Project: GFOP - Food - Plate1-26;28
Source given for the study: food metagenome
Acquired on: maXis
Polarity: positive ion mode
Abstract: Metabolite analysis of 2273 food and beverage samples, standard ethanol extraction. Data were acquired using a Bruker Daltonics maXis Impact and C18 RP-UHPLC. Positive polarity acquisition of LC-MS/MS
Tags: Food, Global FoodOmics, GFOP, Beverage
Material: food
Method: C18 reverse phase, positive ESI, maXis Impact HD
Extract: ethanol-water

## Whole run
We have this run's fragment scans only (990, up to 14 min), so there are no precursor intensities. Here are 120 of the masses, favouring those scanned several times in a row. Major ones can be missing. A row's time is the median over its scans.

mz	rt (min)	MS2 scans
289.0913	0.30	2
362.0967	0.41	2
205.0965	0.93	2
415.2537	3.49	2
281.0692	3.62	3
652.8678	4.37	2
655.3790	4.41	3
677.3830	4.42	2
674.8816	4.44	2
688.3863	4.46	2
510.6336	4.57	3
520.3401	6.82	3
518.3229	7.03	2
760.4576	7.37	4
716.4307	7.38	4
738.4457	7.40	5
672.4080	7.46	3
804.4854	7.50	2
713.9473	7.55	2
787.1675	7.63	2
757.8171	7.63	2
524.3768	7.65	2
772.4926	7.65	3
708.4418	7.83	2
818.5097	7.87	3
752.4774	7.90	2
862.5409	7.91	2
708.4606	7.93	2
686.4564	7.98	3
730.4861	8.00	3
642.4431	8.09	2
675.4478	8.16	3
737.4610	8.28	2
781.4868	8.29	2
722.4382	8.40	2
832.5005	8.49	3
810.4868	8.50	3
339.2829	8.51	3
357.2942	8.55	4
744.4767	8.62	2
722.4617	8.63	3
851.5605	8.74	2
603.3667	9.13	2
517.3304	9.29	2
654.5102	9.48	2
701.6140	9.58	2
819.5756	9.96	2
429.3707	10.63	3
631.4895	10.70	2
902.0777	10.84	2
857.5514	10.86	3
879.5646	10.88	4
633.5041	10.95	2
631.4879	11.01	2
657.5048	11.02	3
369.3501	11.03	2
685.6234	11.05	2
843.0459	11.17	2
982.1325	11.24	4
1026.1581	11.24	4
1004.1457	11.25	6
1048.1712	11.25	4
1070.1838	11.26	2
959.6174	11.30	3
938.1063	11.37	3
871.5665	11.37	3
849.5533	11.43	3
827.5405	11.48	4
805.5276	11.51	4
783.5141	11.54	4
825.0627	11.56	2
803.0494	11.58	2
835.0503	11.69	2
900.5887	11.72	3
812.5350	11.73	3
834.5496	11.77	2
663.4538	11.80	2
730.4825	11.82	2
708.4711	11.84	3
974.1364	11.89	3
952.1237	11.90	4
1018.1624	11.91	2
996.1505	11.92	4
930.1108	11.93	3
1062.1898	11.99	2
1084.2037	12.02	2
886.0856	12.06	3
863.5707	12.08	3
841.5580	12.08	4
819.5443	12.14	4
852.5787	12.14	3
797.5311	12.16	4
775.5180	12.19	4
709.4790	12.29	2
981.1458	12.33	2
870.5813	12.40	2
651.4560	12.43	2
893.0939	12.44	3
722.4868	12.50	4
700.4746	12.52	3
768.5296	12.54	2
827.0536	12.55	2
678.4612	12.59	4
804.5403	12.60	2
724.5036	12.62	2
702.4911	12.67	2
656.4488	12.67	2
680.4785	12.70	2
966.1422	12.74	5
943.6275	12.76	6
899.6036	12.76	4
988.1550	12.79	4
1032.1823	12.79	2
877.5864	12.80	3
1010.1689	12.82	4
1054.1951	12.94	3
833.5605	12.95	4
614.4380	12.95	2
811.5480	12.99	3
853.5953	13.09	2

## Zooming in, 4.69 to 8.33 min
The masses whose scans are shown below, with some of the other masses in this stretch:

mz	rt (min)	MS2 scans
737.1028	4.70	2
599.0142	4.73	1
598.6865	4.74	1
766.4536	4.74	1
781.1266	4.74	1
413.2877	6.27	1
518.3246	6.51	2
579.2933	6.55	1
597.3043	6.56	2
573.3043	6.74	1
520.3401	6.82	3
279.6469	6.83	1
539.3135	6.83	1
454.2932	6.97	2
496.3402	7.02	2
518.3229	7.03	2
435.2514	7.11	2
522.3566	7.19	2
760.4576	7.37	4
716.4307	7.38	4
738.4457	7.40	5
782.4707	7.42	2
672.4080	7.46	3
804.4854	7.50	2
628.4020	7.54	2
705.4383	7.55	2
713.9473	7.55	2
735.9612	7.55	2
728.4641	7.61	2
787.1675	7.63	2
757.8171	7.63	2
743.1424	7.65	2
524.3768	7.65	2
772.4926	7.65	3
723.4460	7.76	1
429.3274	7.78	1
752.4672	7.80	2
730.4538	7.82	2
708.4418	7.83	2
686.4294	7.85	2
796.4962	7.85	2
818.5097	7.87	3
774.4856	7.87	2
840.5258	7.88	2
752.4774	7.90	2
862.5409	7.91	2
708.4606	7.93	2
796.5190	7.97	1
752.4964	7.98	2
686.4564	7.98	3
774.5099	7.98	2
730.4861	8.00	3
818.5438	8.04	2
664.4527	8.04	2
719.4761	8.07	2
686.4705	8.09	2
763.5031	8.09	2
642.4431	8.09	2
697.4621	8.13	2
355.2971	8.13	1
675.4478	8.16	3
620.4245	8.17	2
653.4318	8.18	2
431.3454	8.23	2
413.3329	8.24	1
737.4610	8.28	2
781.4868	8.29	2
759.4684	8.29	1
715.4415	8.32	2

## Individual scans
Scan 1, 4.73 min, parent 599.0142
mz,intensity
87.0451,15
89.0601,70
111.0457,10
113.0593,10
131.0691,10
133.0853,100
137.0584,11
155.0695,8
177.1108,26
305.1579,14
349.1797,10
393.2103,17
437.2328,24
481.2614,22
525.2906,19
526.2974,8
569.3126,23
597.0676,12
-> By mass alone: 89.0601 C4H9O2+, 87.0451 C4H7O2+. Often a marker: 89.0601 (polyethylene glycol unit); isomers are possible.

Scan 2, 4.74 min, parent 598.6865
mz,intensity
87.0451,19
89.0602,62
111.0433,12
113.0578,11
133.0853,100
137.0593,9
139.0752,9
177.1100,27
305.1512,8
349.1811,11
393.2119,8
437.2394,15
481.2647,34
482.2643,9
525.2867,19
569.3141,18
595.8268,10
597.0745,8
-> By mass alone: 89.0602 C4H9O2+, 87.0451 C4H7O2+. Often a marker: 89.0602 (polyethylene glycol unit); isomers are possible.

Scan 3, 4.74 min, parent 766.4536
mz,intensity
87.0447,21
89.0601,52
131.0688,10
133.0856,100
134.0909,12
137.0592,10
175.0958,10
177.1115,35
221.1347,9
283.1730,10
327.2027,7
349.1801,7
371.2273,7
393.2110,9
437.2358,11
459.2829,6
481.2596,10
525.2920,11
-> By mass alone: 89.0601 C4H9O2+, 87.0447 C4H7O2+. Often a marker: 89.0601 (polyethylene glycol unit); isomers are possible.

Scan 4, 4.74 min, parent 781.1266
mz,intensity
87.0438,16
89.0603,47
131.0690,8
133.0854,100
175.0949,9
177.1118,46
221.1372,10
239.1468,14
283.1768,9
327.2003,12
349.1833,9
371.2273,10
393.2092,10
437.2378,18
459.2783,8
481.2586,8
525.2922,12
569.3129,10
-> By mass alone: 89.0603 C4H9O2+, 87.0438 C4H7O2+. Often a marker: 89.0603 (polyethylene glycol unit); isomers are possible.

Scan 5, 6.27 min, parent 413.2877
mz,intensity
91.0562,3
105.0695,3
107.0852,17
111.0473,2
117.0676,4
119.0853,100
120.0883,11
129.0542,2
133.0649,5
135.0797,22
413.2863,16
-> Tentative composition C23H41O6+. Another ion of the same compound would help confirm this.
Assigned peaks:
413.2863 C23H41O6+ precursor
135.0797 C9H11O+
133.0649 C9H9O+
119.0853 C9H11+
107.0852 C8H11+

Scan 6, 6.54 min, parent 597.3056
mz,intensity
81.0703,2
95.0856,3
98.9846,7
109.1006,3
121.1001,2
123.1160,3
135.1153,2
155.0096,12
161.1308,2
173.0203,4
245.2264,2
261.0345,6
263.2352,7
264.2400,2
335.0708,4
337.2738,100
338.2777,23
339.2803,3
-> Tentatively the lipid LPI 18:2 (C27H49O12P, [M+H]+).
Assigned peaks:
337.2738 C21H37O3+
335.0708 C9H20O11P+
263.2352 C18H31O+
155.0096 C3H8O5P+
98.9846 H4O4P+

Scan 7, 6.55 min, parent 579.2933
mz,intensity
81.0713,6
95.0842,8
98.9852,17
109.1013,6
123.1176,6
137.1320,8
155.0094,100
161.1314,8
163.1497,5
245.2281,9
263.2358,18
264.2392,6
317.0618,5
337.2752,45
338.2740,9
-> Elutes with scan 6, and the two masses fit one molecule, C27H49O12P, as [M+H]+ there and [M+H-H2O]+ here. That would make the ion C27H48O11P+.
Assigned peaks:
337.2752 C21H37O3+
263.2358 C18H31O+
245.2281 C18H29+
161.1314 C12H17+
155.0094 C3H8O5P+
137.1320 C10H17+
123.1176 C9H15+
109.1013 C8H13+
98.9852 H4O4P+
95.0842 C7H11+
81.0713 C6H9+

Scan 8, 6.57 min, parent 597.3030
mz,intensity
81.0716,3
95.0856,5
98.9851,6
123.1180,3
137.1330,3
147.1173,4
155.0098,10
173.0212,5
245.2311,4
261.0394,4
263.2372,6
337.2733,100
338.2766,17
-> Tentatively the lipid LPI 18:2 (C27H49O12P, [M+H]+).
Assigned peaks:
337.2733 C21H37O3+
263.2372 C18H31O+
173.0212 C3H10O6P+
155.0098 C3H8O5P+
98.9851 H4O4P+
95.0856 C7H11+

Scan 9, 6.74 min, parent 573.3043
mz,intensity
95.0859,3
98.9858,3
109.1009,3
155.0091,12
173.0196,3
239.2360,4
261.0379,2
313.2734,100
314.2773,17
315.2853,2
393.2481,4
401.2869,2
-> Likely the lipid LPI 16:0 (C25H49O12P, [M+H]+).
Assigned peaks:
313.2734 C19H37O3+
155.0091 C3H8O5P+

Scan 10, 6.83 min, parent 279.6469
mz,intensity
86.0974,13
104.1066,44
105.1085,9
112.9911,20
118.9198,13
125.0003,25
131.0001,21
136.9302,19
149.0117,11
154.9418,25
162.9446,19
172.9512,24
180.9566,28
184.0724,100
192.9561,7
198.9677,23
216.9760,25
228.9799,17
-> Unknown.

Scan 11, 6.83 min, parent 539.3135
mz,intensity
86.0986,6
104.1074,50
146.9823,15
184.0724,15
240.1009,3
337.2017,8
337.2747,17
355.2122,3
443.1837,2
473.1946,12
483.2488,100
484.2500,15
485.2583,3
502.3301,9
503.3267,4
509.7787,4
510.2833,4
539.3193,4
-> Mass differences fit C4H8 to 483.2488. By mass alone: 104.1074 C5H14NO+. Often a marker: 104.1074 (choline); isomers are possible.

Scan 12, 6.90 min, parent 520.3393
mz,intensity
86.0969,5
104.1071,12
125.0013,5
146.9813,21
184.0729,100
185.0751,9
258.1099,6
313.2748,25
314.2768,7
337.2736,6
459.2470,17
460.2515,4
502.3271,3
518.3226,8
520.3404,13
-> Tentatively the lipid LPC 18:2 (C26H50NO7P, [M+H]+).
Assigned peaks:
520.3404 C26H51NO7P+ precursor
337.2736 C21H37O3+
313.2748 C19H37O3+
184.0729 C5H15NO4P+
104.1071 C5H14NO+
86.0969 C5H12N+

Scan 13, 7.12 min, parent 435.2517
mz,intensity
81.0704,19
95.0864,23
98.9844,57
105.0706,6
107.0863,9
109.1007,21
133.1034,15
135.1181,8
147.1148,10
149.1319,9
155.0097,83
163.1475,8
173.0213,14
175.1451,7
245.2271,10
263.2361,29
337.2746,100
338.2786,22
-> Likely the lipid LPA 18:2 (C21H39O7P, [M+H]+). A better scan would help confirm this.
Assigned peaks:
337.2746 C21H37O3+ (loss of H3PO4)
263.2361 C18H31O+
245.2271 C18H29+
173.0213 C3H10O6P+
163.1475 C12H19+
155.0097 C3H8O5P+
149.1319 C11H17+
135.1181 C10H15+
109.1007 C8H13+
107.0863 C8H11+
105.0706 C8H9+
98.9844 H4O4P+
95.0864 C7H11+
81.0704 C6H9+

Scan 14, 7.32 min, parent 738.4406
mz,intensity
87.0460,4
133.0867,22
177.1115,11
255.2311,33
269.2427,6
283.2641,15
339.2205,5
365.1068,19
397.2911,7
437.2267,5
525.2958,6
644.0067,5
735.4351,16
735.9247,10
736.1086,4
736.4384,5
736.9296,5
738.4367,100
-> Candidate ion formulas, none certain: C39H64NO12+ 0.16.

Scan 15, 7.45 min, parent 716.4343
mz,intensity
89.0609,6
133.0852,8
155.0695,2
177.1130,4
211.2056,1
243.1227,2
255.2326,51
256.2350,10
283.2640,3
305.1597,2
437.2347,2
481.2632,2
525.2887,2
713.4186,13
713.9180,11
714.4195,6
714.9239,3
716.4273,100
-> By mass alone: 89.0609 C4H9O2+. Candidate ion formulas, none certain: C40H62NO10+ 0.10.

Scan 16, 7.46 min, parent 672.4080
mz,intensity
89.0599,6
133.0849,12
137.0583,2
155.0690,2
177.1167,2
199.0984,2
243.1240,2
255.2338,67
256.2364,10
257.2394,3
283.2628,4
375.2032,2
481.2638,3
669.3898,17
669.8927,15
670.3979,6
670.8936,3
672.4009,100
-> Tentative composition C33H63KNO10+. Another ion of the same compound would help confirm this.
Assigned peaks:
283.2628 C18H35O2+
255.2338 C16H31O2+
133.0849 C6H13O3+
89.0599 C4H9O2+

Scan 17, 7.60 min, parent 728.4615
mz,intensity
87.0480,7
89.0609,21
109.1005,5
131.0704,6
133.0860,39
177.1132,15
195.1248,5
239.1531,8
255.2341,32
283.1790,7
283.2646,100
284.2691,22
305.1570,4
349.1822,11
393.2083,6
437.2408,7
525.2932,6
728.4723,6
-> Tentative composition C44H62N3O6+. Another ion of the same compound would help confirm this.
Assigned peaks:
525.2932 C30H41N2O6+
437.2408 C26H33N2O4+
283.2646 C18H35O2+
283.1790 C18H23N2O+
239.1531 C16H19N2+
131.0704 C6H11O3+
109.1005 C8H13+

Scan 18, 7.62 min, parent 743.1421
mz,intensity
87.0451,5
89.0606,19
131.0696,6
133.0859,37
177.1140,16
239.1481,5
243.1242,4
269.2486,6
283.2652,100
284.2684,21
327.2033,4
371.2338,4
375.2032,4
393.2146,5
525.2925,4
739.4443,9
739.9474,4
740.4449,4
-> By mass alone: 89.0606 C4H9O2+, 87.0451 C4H7O2+. Often a marker: 89.0606 (polyethylene glycol unit); isomers are possible.

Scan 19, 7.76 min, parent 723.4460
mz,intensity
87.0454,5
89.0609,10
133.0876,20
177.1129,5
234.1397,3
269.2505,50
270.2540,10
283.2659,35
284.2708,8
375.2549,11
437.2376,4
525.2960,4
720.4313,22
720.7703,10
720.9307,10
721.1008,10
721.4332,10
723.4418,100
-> By mass alone: 89.0609 C4H9O2+, 87.0454 C4H7O2+. Often a marker: 89.0609 (polyethylene glycol unit); isomers are possible.

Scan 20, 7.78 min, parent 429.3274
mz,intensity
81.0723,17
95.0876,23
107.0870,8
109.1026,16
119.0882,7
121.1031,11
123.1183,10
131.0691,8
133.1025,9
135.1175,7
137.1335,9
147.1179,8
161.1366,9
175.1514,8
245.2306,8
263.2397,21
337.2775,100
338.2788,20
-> By mass alone: 137.1335 C10H17+, 135.1175 C10H15+, 109.1026 C8H13+.

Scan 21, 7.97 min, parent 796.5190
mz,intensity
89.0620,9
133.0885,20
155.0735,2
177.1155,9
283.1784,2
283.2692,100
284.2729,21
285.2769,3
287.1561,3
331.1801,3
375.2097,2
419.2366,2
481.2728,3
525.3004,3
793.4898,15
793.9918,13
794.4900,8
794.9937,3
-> Tentative composition C45H76NNaO7P+. Another ion of the same compound would help confirm this.

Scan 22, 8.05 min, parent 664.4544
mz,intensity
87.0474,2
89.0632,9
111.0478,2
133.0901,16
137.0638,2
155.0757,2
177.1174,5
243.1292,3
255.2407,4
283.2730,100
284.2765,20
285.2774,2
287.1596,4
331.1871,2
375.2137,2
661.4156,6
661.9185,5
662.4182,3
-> Tentative composition C32H67NNaO11+. Another ion of the same compound would help confirm this. Much of the strong signal is not assigned to this ion.

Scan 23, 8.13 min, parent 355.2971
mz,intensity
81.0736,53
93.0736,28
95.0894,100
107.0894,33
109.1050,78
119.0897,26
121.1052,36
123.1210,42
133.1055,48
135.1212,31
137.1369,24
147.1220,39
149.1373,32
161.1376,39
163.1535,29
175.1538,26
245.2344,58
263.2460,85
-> Not annotated.

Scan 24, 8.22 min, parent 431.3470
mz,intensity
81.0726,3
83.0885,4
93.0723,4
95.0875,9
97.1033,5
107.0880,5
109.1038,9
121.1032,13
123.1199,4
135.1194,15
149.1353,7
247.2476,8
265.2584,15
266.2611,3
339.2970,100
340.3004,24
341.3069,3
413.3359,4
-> Candidate ion formulas, none certain: C23H47N2O5+ 0.43.

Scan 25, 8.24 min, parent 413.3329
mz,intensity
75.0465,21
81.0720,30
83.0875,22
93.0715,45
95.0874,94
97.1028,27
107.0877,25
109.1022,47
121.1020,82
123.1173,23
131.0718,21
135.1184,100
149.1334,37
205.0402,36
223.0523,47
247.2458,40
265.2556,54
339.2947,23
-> By mass alone: 149.1334 C11H17+, 123.1173 C9H15+, 121.1020 C9H13+, 109.1022 C8H13+.

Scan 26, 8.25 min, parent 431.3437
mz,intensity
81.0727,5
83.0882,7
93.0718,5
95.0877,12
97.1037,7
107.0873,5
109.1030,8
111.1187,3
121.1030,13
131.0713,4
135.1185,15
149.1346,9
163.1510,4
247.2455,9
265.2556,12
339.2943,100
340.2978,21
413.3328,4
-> Candidate ion formulas, none certain: C30H43N2+ 0.28.

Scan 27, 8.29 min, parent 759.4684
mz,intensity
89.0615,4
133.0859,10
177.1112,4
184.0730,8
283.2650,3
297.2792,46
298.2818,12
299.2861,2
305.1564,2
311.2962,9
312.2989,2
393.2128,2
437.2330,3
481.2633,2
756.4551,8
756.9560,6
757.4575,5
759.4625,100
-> Tentative composition C39H69NO11P+. The selected precursor is its M+1 isotope peak.

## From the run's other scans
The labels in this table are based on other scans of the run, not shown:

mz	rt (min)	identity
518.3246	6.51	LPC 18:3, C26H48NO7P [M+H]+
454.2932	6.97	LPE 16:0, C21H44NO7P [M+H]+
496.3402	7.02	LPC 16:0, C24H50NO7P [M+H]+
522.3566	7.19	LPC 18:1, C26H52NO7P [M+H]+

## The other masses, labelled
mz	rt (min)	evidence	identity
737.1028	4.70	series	probably an ethoxylated polymer, one of a series with steps of C2H4O
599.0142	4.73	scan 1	unknown
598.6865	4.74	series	probably an ethoxylated polymer, one of a series with steps of C2H4O
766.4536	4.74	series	probably an ethoxylated polymer, one of a series with steps of C2H4O
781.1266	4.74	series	probably an ethoxylated polymer, one of a series with steps of C2H4O
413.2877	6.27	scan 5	tentatively C23H41O6+
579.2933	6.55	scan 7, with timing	probably [M+H-H2O]+ of the molecule that gives 597.3043 (tentatively LPI 18:2)
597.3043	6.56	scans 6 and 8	tentatively LPI 18:2, C27H49O12P [M+H]+
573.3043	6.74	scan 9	likely LPI 16:0, C25H49O12P [M+H]+
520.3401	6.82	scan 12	tentatively LPC 18:2, C26H50NO7P [M+H]+
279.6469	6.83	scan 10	unknown
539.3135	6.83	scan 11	unknown
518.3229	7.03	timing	probably [M+Na]+ of the molecule that gives 496.3402 (LPC 16:0)
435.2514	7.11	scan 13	likely LPA 18:2, C21H39O7P [M+H]+
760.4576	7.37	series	probably an ethoxylated polymer, one of a series with steps of C2H4O
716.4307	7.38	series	probably an ethoxylated polymer, one of a series with steps of C2H4O
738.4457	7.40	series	probably an ethoxylated polymer, one of a series with steps of C2H4O
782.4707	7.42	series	probably an ethoxylated polymer, one of a series with steps of C2H4O
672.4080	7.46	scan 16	tentatively C33H63KNO10+, in a PEG-type series, so probably a contaminant
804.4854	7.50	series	probably an ethoxylated polymer, one of a series with steps of C2H4O
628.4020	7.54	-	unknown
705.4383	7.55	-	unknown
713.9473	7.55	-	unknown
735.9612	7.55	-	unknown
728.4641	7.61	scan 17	tentatively C44H62N3O6+
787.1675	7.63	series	probably an ethoxylated polymer, one of a series with steps of C2H4O
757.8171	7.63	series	probably an ethoxylated polymer, one of a series with steps of C2H4O
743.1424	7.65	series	probably an ethoxylated polymer, one of a series with steps of C2H4O
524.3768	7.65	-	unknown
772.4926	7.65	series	probably an ethoxylated polymer, one of a series with steps of C2H4O
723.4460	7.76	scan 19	unknown
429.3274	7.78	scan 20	unknown
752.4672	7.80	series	probably an ethoxylated polymer, one of a series with steps of C2H4O
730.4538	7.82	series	probably an ethoxylated polymer, one of a series with steps of C2H4O
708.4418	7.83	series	probably an ethoxylated polymer, one of a series with steps of C2H4O
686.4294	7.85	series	probably an ethoxylated polymer, one of a series with steps of C2H4O
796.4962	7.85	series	probably an ethoxylated polymer, one of a series with steps of C2H4O
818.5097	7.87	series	probably an ethoxylated polymer, one of a series with steps of C2H4O
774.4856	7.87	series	probably an ethoxylated polymer, one of a series with steps of C2H4O
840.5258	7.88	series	probably an ethoxylated polymer, one of a series with steps of C2H4O
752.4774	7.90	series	probably an ethoxylated polymer, one of a series with steps of C2H4O
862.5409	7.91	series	probably an ethoxylated polymer, one of a series with steps of C2H4O
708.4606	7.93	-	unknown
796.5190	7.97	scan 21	tentatively C45H76NNaO7P+, in a PEG-type series, so probably a contaminant
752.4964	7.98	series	probably an ethoxylated polymer, one of a series with steps of C2H4O
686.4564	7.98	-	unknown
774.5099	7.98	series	probably an ethoxylated polymer, one of a series with steps of C2H4O
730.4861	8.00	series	probably an ethoxylated polymer, one of a series with steps of C2H4O
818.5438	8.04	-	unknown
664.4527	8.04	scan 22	tentatively C32H67NNaO11+ (the spectrum may be mixed), in a PEG-type series, so probably a contaminant
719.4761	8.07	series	probably an ethoxylated polymer, one of a series with steps of C2H4O
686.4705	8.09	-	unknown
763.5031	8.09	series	probably an ethoxylated polymer, one of a series with steps of C2H4O
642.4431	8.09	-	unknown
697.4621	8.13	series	probably an ethoxylated polymer, one of a series with steps of C2H4O
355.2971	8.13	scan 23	unknown
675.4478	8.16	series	probably an ethoxylated polymer, one of a series with steps of C2H4O
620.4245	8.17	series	probably an ethoxylated polymer, one of a series with steps of C2H4O
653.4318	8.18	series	probably an ethoxylated polymer, one of a series with steps of C2H4O
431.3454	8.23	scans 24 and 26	unknown
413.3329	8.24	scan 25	unknown
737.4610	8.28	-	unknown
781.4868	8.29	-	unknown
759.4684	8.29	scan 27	perhaps an isotope peak of C39H69NO11P+, in a PEG-type series, so probably a contaminant
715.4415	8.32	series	probably an ethoxylated polymer, one of a series with steps of C2H4O

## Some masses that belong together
- At 6.56 min, 2 masses probably come from one molecule, tentatively LPI 18:2 (C27H49O12P): 597.3043 [M+H]+ and 579.2933 [M+H-H2O]+.
- At 7.02 min, 2 masses probably come from one molecule, LPC 16:0 (C24H50NO7P): 496.3402 [M+H]+ and 518.3229 [M+Na]+.